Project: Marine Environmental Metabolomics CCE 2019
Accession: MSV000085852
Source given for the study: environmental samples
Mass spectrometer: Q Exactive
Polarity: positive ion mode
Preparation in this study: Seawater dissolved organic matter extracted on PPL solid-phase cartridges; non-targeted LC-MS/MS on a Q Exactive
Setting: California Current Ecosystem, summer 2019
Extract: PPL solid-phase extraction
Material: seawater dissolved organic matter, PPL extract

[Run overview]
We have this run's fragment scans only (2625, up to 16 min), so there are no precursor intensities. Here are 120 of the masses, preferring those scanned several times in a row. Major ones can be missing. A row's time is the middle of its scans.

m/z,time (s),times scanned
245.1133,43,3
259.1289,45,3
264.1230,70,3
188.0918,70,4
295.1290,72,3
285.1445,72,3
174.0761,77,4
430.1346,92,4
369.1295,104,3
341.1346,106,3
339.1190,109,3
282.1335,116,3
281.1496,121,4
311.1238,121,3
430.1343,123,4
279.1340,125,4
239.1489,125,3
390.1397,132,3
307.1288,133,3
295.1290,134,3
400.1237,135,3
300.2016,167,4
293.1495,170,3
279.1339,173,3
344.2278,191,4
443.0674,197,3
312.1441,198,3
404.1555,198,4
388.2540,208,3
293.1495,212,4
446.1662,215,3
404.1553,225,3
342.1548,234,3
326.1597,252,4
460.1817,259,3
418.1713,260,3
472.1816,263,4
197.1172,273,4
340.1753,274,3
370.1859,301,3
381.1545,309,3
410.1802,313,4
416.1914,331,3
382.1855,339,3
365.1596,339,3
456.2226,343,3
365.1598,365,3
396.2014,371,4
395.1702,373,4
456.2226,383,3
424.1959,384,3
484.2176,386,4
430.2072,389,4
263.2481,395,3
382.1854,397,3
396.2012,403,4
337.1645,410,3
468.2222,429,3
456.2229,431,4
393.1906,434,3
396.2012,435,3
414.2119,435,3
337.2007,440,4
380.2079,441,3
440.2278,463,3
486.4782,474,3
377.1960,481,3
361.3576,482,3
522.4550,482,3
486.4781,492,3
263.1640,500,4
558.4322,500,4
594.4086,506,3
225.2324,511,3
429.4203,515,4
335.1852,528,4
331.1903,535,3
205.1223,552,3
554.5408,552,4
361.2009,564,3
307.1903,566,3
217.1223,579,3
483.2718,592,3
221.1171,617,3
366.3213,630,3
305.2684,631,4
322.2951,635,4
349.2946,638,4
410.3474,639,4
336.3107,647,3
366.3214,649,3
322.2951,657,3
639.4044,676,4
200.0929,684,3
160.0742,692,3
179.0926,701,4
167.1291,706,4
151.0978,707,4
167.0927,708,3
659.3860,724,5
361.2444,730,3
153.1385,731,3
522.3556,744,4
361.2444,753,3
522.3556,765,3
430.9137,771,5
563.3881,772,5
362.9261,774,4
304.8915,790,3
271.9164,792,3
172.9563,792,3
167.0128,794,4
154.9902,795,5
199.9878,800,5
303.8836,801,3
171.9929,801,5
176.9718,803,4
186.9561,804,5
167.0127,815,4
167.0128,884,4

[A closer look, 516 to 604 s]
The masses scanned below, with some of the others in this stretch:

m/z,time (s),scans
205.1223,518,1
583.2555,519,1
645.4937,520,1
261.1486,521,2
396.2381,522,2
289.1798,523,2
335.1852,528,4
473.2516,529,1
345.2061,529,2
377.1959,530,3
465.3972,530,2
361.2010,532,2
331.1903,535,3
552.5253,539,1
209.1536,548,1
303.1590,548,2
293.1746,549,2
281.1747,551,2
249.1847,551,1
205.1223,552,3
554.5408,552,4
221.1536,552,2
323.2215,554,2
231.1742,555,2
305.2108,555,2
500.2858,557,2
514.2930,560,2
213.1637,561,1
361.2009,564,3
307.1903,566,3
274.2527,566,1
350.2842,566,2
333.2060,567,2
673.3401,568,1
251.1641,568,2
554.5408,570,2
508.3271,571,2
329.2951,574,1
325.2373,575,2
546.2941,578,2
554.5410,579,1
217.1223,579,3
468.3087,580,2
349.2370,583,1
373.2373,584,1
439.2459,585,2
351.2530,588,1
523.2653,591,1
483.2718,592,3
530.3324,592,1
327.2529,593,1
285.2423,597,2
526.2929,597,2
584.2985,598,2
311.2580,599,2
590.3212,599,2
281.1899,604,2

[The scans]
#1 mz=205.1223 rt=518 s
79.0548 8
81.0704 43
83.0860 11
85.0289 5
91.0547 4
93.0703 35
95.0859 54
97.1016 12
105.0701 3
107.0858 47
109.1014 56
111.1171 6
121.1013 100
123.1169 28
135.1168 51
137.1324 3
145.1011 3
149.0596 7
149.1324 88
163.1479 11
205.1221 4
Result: The ion is C13H17O2+. (p = 0.99).
Assigned peaks: 79.0548 C6H7+ | 81.0704 C6H9+ | 83.0860 C6H11+ | 85.0289 C4H5O2+ | 91.0547 C7H7+ | 93.0703 C7H9+ | 95.0859 C7H11+ | 97.1016 C7H13+ | 107.0858 C8H11+ (C5H6O2 lost) | 109.1014 C8H13+ (C5H4O2 lost) | 121.1013 C9H13+ (C4H4O2 lost) | 123.1169 C9H15+ (C4H2O2 lost) | 135.1168 C10H15+ (C3H2O2 lost) | 149.0596 C9H9O2+ (C4H8 lost) | 149.1324 C11H17+ (C2O2 lost) | 205.1221 precursor

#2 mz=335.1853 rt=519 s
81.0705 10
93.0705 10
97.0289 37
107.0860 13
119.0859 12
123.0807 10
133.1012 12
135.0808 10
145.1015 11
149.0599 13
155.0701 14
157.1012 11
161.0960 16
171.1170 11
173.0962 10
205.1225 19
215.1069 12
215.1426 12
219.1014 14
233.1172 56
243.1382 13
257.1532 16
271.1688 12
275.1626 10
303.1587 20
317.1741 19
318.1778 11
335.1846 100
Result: The ion is C19H27O5+. (p = 1.00).
Assigned peaks: 81.0705 C6H9+ | 93.0705 C7H9+ | 97.0289 C5H5O2+ | 107.0860 C8H11+ | 119.0859 C9H11+ | 123.0807 C8H11O+ | 133.1012 C10H13+ | 135.0808 C9H11O+ | 145.1015 C11H13+ | 149.0599 C9H9O2+ | 155.0701 C8H11O3+ | 157.1012 C12H13+ | 161.0960 C11H13O+ | 171.1170 C13H15+ | 173.0962 C12H13O+ | 205.1225 C13H17O2+ | 215.1069 C14H15O2+ | 219.1014 C13H15O3+ | 233.1172 C14H17O3+ | 243.1382 C16H19O2+ (C3H8O3 lost) | 335.1846 precursor

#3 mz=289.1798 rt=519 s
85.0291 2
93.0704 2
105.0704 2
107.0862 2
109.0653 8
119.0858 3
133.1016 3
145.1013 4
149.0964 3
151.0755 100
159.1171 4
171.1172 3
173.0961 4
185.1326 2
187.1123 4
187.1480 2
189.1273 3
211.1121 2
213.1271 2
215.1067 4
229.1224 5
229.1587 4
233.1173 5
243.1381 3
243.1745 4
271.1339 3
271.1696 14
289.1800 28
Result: The ion is C18H25O3+. (p = 1.00).
Assigned peaks: 109.0653 C7H9O+ | 151.0755 C9H11O2+ | 159.1171 C12H15+ | 215.1067 C14H15O2+ (C4H10O lost) | 229.1224 C15H17O2+ (C3H8O lost) | 229.1587 C16H21O+ (C2H4O2 lost) | 233.1173 C14H17O3+ (C4H8 lost) | 271.1696 C18H23O2+ (H2O lost) | 289.1800 precursor

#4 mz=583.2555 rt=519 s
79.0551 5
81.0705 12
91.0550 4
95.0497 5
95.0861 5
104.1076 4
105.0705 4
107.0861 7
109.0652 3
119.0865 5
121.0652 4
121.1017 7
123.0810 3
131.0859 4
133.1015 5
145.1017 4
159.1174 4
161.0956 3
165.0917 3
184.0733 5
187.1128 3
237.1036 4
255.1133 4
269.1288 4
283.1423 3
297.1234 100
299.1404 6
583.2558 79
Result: Ion formula probably C33H35N4O6+. (p = 0.60).
Assigned peaks: 79.0551 C6H7+ | 81.0705 C6H9+ | 95.0497 C6H7O+ | 95.0861 C7H11+ | 107.0861 C8H11+ | 119.0865 C9H11+ | 121.0652 C8H9O+ | 121.1017 C9H13+ | 133.1015 C10H13+ | 145.1017 C11H13+ | 255.1133 C15H15N2O2+ | 269.1288 C16H17N2O2+ | 297.1234 C17H17N2O3+ | 299.1404 C17H19N2O3+ | 583.2558 precursor

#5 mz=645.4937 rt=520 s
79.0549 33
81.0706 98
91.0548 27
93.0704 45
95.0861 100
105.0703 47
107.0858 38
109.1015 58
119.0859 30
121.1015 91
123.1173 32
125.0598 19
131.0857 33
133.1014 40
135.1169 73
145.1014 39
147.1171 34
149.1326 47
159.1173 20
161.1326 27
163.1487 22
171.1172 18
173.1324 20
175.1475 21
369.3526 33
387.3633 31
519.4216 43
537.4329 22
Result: Ion formula probably C36H69O9+. This ion alone may not settle the call. (p = 0.74).
Assigned peaks: 79.0549 C6H7+ | 81.0706 C6H9+ | 91.0548 C7H7+ | 93.0704 C7H9+ | 95.0861 C7H11+ | 105.0703 C8H9+ | 107.0858 C8H11+ | 109.1015 C8H13+ | 119.0859 C9H11+ | 121.1015 C9H13+ | 123.1173 C9H15+ | 125.0598 C7H9O2+ | 131.0857 C10H11+ | 133.1014 C10H13+ | 135.1169 C10H15+ | 145.1014 C11H13+ | 147.1171 C11H15+ | 149.1326 C11H17+ | 159.1173 C12H15+ | 161.1326 C12H17+ | 163.1487 C12H19+ | 171.1172 C13H15+ | 173.1324 C13H17+

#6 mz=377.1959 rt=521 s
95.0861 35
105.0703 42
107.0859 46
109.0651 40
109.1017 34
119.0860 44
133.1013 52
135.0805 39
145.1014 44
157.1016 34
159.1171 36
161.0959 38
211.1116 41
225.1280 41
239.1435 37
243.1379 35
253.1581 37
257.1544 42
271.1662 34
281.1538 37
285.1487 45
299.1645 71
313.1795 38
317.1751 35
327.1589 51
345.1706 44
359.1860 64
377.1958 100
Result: Ion C21H29O6+, likely [M+H]+ of C21H28O6; structure open. (p = 0.86).
Assigned peaks: 95.0861 C7H11+ | 105.0703 C8H9+ | 107.0859 C8H11+ | 109.0651 C7H9O+ | 109.1017 C8H13+ | 119.0860 C9H11+ | 133.1013 C10H13+ | 135.0805 C9H11O+ | 145.1014 C11H13+ | 157.1016 C12H13+ | 159.1171 C12H15+ | 161.0959 C11H13O+ | 211.1116 C15H15O+ | 225.1280 C16H17O+ | 239.1435 C17H19O+ | 243.1379 C16H19O2+ | 257.1544 C17H21O2+ | 281.1538 C19H21O2+ | 285.1487 C18H21O3+ (C3H8O3 lost) | 299.1645 C19H23O3+ (C2H6O3 lost) | 317.1751 C19H25O4+ (C2H4O2 lost) | 345.1706 C20H25O5+ (CH4O lost) | 359.1860 C21H27O5+ (H2O lost) | 377.1958 precursor

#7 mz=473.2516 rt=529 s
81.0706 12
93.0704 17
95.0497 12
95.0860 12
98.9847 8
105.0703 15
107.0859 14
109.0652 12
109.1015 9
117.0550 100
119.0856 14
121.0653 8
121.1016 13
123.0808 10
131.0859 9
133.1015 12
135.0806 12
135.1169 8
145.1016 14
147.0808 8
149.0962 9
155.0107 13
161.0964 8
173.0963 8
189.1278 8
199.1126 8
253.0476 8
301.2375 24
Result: Small ions: 173.0963 C12H13O+, 149.0962 C10H13O+, 145.1016 C11H13+, 135.1169 C10H15+, 135.0806 C9H11O+, 133.1015 C10H13+, 131.0859 C10H11+, 123.0808 C8H11O+, 121.1016 C9H13+, 121.0653 C8H9O+, 119.0856 C9H11+, 117.0550 C5H9O3+, 109.1015 C8H13+, 109.0652 C7H9O+, 107.0859 C8H11+, 105.0703 C8H9+, 95.0860 C7H11+, 95.0497 C6H7O+, 93.0704 C7H9+, 81.0706 C6H9+. Formula candidates: C25H38NaO7+, score 0.11. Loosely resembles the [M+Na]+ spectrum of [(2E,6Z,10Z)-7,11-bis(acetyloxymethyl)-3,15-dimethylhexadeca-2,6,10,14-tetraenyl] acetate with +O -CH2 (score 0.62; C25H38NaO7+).

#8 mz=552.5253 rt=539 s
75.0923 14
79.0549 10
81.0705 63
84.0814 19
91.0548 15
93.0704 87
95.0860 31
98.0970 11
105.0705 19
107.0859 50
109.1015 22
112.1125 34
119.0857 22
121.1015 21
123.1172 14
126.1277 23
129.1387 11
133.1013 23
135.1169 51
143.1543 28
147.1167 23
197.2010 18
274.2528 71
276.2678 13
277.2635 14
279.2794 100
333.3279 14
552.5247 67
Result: Small ions: 143.1543 C8H19N2+, 135.1169 C10H15+, 133.1013 C10H13+, 129.1387 C7H17N2+, 126.1277 C8H16N+, 123.1172 C9H15+, 121.1015 C9H13+, 119.0857 C9H11+, 112.1125 C7H14N+, 109.1015 C8H13+, 107.0859 C8H11+, 105.0705 C8H9+, 98.0970 C6H12N+, 95.0860 C7H11+, 93.0704 C7H9+, 91.0548 C7H7+, 84.0814 C5H10N+, 81.0705 C6H9+, 79.0549 C6H7+, 75.0923 C3H11N2+. Often a marker: 84.0814 (lysine or pipecolate immonium); isomers are possible.

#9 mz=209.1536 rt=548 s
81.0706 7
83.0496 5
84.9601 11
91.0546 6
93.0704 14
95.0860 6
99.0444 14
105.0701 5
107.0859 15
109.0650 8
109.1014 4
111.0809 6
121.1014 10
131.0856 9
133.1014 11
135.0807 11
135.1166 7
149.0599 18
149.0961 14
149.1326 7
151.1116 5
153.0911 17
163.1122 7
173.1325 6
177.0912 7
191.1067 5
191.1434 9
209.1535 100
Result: The ion is C13H21O2+. (p = 1.00).
Assigned peaks: 81.0706 C6H9+ | 83.0496 C5H7O+ | 91.0546 C7H7+ | 93.0704 C7H9+ | 95.0860 C7H11+ | 99.0444 C5H7O2+ | 105.0701 C8H9+ | 107.0859 C8H11+ | 109.0650 C7H9O+ | 109.1014 C8H13+ | 111.0809 C7H11O+ (C6H10O lost) | 121.1014 C9H13+ (C4H8O2 lost) | 131.0856 C10H11+ | 133.1014 C10H13+ (C3H8O2 lost) | 135.0807 C9H11O+ (C4H10O lost) | 135.1166 C10H15+ (C3H6O2 lost) | 149.0961 C10H13O+ (C3H8O lost) | 149.1326 C11H17+ (C2H4O2 lost) | 151.1116 C10H15O+ (C3H6O lost) | 153.0911 C9H13O2+ (C4H8 lost) | 163.1122 C11H15O+ (C2H6O lost) | 173.1325 C13H17+ (2 H2O lost) | 191.1434 C13H19O+ (H2O lost) | 209.1535 precursor

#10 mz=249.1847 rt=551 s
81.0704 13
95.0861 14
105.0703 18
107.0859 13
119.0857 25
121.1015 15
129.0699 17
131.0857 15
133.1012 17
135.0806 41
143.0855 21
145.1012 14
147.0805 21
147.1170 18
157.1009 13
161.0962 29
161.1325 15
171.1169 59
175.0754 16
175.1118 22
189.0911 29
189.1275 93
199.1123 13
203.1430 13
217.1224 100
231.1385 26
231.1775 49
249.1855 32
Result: The ion is C16H25O2+. (p = 1.00).
Assigned peaks: 81.0704 C6H9+ | 95.0861 C7H11+ | 105.0703 C8H9+ | 107.0859 C8H11+ | 119.0857 C9H11+ | 121.1015 C9H13+ | 129.0699 C10H9+ | 131.0857 C10H11+ | 133.1012 C10H13+ | 135.0806 C9H11O+ | 145.1012 C11H13+ | 147.0805 C10H11O+ | 147.1170 C11H15+ | 161.0962 C11H13O+ (C5H12O lost) | 161.1325 C12H17+ (C4H8O2 lost) | 171.1169 C13H15+ | 175.1118 C12H15O+ (C4H10O lost) | 189.1275 C13H17O+ (C3H8O lost) | 203.1430 C14H19O+ (C2H6O lost) | 249.1855 precursor

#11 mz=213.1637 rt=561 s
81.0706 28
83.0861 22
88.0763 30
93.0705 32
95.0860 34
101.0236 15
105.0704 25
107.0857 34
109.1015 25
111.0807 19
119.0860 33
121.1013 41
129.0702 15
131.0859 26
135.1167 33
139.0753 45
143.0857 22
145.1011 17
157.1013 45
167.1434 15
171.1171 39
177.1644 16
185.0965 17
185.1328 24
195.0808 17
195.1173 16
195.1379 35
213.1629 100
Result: The ion at 107.0857 would be the monomer if this is a proton-bound dimer. Mass differences fit C2H4 to 185.1328, C3H6 to 171.1171, C4H8 to 157.1013, C6H6 to 135.1167. Small ions: 171.1171 C13H15+, 157.1013 C12H13+, 143.0857 C11H11+, 131.0859 C10H11+, 129.0702 C10H9+, 121.1013 C9H13+, 119.0860 C9H11+, 109.1015 C8H13+, 107.0857 C8H11+, 105.0704 C8H9+, 95.0860 C7H11+, 93.0705 C7H9+, 83.0861 C6H11+.

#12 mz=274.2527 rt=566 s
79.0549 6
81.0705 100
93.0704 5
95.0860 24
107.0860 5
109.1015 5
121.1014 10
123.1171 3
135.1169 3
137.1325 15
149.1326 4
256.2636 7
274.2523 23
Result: The ion is C19H32N+. (p = 1.00).
Assigned peaks: 79.0549 C6H7+ | 81.0705 C6H9+ | 93.0704 C7H9+ | 95.0860 C7H11+ | 107.0860 C8H11+ | 109.1015 C8H13+ | 121.1014 C9H13+ | 137.1325 C10H17+ | 274.2523 precursor

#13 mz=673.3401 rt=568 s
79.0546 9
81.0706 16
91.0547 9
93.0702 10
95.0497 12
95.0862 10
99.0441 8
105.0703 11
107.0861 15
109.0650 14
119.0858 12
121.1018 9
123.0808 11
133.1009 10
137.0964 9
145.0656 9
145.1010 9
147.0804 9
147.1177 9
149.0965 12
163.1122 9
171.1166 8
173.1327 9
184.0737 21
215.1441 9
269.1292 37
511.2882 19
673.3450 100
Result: Mass differences fit C6H10O5 to 511.2882. Small ions: 173.1327 C13H17+, 163.1122 C11H15O+, 149.0965 C10H13O+, 147.1177 C11H15+, 137.0964 C9H13O+, 123.0808 C8H11O+, 121.1018 C9H13+, 119.0858 C9H11+, 109.0650 C7H9O+, 107.0861 C8H11+, 105.0703 C8H9+, 99.0441 C5H7O2+, 95.0862 C7H11+, 95.0497 C6H7O+, 93.0702 C7H9+, 91.0547 C7H7+, 81.0706 C6H9+, 79.0546 C6H7+. Often a marker: 91.0547 (benzyl or tropylium); isomers are possible.

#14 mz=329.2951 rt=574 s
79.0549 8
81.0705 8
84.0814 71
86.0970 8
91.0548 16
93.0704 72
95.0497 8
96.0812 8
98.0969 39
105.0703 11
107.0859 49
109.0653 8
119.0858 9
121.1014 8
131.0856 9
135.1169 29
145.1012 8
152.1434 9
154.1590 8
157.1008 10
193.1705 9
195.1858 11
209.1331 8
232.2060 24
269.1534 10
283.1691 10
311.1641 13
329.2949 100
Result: The ion is C22H37N2+. (p = 0.93).
Assigned peaks: 79.0549 C6H7+ | 81.0705 C6H9+ | 84.0814 C5H10N+ | 86.0970 C5H12N+ | 91.0548 C7H7+ | 93.0704 C7H9+ | 96.0812 C6H10N+ | 98.0969 C6H12N+ | 105.0703 C8H9+ | 107.0859 C8H11+ | 119.0858 C9H11+ | 121.1014 C9H13+ | 131.0856 C10H11+ | 135.1169 C10H15+ | 145.1012 C11H13+ | 152.1434 C10H18N+ | 154.1590 C10H20N+ | 157.1008 C12H13+ | 193.1705 C12H21N2+ | 195.1858 C12H23N2+ | 232.2060 C16H26N+ (C6H11N lost) | 329.2949 precursor

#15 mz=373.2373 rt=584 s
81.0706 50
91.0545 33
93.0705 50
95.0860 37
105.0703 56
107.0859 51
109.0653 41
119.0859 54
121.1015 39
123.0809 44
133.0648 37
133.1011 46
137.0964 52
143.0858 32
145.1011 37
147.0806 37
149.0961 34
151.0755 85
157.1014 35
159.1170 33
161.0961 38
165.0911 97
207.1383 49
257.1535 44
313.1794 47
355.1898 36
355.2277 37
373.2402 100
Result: The ion is C23H33O4+. (p = 0.99).
Assigned peaks: 81.0706 C6H9+ | 91.0545 C7H7+ | 93.0705 C7H9+ | 95.0860 C7H11+ | 105.0703 C8H9+ | 107.0859 C8H11+ | 109.0653 C7H9O+ | 119.0859 C9H11+ | 121.1015 C9H13+ | 123.0809 C8H11O+ | 133.0648 C9H9O+ | 133.1011 C10H13+ | 137.0964 C9H13O+ | 143.0858 C11H11+ | 145.1011 C11H13+ | 147.0806 C10H11O+ | 149.0961 C10H13O+ | 151.0755 C9H11O2+ | 157.1014 C12H13+ | 159.1170 C12H15+ | 161.0961 C11H13O+ | 165.0911 C10H13O2+ | 207.1383 C13H19O2+ | 257.1535 C17H21O2+ | 355.2277 C23H31O3+ (H2O lost) | 373.2402 precursor

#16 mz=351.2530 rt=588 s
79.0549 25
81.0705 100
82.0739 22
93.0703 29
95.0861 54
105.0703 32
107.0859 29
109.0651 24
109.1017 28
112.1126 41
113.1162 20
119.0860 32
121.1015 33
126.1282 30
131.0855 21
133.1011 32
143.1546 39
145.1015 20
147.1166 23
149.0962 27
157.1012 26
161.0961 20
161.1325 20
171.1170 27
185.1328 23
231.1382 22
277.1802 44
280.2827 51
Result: Ion C21H35O4+, likely [M+H]+ of C21H34O4; structure open. (p = 0.95).
Chance of each structure for C21H34O4 [M+H]+: Tetrahydrocorticosterone, CC12CC(O)C3C(CCC4CC(O)CCC43C)C1CCC2C(=O)CO (0.12) | Pregnanetriolone, CC(O)C1(O)CCC2C3CCC4CC(O)CCC4(C)C3C(=O)CC21C (0.03) | not listed (0.85)
Assigned peaks: 79.0549 C6H7+ | 81.0705 C6H9+ | 93.0703 C7H9+ | 95.0861 C7H11+ | 105.0703 C8H9+ | 107.0859 C8H11+ | 109.0651 C7H9O+ | 109.1017 C8H13+ | 119.0860 C9H11+ | 121.1015 C9H13+ | 131.0855 C10H11+ | 133.1011 C10H13+ | 145.1015 C11H13+ | 147.1166 C11H15+ | 149.0962 C10H13O+ | 157.1012 C12H13+ | 161.0961 C11H13O+ | 161.1325 C12H17+ | 171.1170 C13H15+ | 185.1328 C14H17+ | 277.1802 C17H25O3+ (C4H10O lost)

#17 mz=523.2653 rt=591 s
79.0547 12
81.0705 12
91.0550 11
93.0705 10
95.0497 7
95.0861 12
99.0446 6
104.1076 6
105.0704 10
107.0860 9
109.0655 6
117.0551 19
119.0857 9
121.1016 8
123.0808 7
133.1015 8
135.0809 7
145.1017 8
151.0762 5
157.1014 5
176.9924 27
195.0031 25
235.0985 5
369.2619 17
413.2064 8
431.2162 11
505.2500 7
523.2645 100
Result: A weak lead: LPG 16:0;O, C22H45O10P, [M+Na]+. This ion alone may not settle the call. (p = 0.59).
Assigned peaks: 79.0547 C6H7+ | 81.0705 C6H9+ | 91.0550 C7H7+ | 93.0705 C7H9+ | 95.0497 C6H7O+ | 95.0861 C7H11+ | 99.0446 C5H7O2+ | 105.0704 C8H9+ | 107.0860 C8H11+ | 109.0655 C7H9O+ | 117.0551 C5H9O3+ | 119.0857 C9H11+ | 121.1016 C9H13+ | 123.0808 C8H11O+ | 133.1015 C10H13+ | 135.0809 C9H11O+ | 145.1017 C11H13+ | 151.0762 C9H11O2+ | 157.1014 C12H13+ | 176.9924 C3H7NaO5P+ | 195.0031 C3H9NaO6P+ | 369.2619 C19H38NaO5+ | 523.2645 precursor

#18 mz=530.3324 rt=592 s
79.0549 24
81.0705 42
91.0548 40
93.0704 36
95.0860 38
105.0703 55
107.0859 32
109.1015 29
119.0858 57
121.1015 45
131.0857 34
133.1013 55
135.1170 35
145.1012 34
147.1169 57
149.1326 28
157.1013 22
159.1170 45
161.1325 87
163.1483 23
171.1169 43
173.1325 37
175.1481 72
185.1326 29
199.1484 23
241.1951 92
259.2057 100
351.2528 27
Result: Ion C27H48NO9+, likely [M+NH4]+ of C27H44O9; structure open. (p = 0.97).
Assigned peaks: 79.0549 C6H7+ | 81.0705 C6H9+ | 91.0548 C7H7+ | 93.0704 C7H9+ | 95.0860 C7H11+ | 105.0703 C8H9+ | 107.0859 C8H11+ | 109.1015 C8H13+ | 119.0858 C9H11+ | 121.1015 C9H13+ | 131.0857 C10H11+ | 133.1013 C10H13+ | 135.1170 C10H15+ | 145.1012 C11H13+ | 147.1169 C11H15+ | 149.1326 C11H17+ | 157.1013 C12H13+ | 159.1170 C12H15+ | 161.1325 C12H17+ | 163.1483 C12H19+ | 171.1169 C13H15+ | 173.1325 C13H17+ | 175.1481 C13H19+ | 185.1326 C14H17+ | 199.1484 C15H19+ | 241.1951 C18H25+ | 259.2057 C18H27O+

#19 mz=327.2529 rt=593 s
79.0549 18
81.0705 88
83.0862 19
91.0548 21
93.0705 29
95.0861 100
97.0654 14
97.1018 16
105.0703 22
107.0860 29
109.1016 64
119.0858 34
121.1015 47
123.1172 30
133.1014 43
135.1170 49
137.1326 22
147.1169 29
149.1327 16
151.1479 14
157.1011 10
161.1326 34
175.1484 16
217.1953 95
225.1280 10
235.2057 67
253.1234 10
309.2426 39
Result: The ion is C19H35O4+. (p = 1.00).
Assigned peaks: 79.0549 C6H7+ | 81.0705 C6H9+ | 83.0862 C6H11+ | 91.0548 C7H7+ | 93.0705 C7H9+ | 95.0861 C7H11+ | 97.0654 C6H9O+ | 97.1018 C7H13+ | 105.0703 C8H9+ | 107.0860 C8H11+ | 109.1016 C8H13+ | 119.0858 C9H11+ | 121.1015 C9H13+ | 123.1172 C9H15+ | 133.1014 C10H13+ | 135.1170 C10H15+ | 137.1326 C10H17+ | 147.1169 C11H15+ | 149.1327 C11H17+ | 151.1479 C11H19+ | 157.1011 C12H13+ | 161.1326 C12H17+ | 175.1484 C13H19+ | 217.1953 C16H25+ | 235.2057 C16H27O+ (C3H8O3 lost) | 309.2426 C19H33O3+ (H2O lost)

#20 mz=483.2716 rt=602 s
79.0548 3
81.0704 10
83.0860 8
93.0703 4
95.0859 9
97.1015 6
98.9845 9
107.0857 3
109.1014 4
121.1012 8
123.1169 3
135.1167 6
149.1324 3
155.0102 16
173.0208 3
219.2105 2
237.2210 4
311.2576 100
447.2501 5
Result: The ion is C22H44O9P+.

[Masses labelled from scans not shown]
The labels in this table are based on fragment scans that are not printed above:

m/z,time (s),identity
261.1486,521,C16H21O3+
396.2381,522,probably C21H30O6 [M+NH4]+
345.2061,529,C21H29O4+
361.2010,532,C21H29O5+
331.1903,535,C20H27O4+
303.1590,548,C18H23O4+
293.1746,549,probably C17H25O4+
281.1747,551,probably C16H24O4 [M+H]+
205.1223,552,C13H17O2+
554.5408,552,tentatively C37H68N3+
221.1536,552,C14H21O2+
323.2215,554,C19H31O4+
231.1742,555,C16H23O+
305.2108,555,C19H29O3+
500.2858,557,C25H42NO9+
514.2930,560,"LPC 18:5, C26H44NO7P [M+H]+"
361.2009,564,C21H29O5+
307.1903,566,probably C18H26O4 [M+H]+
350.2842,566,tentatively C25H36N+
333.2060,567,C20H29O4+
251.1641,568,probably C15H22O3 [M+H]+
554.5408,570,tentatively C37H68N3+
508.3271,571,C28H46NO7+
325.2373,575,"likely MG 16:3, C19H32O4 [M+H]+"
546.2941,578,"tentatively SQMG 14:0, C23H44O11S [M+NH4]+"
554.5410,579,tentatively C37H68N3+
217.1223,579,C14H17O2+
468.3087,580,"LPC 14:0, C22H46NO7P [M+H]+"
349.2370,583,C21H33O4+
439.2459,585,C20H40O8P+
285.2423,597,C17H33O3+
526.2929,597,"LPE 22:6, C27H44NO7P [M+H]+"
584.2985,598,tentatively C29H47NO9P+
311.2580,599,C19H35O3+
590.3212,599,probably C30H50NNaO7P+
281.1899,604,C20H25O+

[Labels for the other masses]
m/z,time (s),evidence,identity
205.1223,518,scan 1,C13H17O2+
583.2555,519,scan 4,tentatively C33H35N4O6+
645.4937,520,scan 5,tentatively C36H69O9+
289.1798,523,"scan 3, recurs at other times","C18H25O3+ (perhaps background, or a peak's tail)"
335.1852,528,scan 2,C19H27O5+
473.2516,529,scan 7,unlabelled
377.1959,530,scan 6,probably C21H28O6 [M+H]+
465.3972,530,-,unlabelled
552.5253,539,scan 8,unlabelled
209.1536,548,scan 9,C13H21O2+
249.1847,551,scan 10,C16H25O2+
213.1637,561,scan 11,unlabelled
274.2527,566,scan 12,C19H32N+
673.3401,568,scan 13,unlabelled
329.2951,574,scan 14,C22H37N2+
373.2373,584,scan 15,C23H33O4+
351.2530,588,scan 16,probably C21H34O4 [M+H]+
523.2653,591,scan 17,"tentatively LPG 16:0;O, C22H45O10P [M+Na]+"
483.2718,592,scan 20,probably C22H44O9P+
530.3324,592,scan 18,probably C27H44O9 [M+NH4]+
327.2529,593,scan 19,C19H35O4+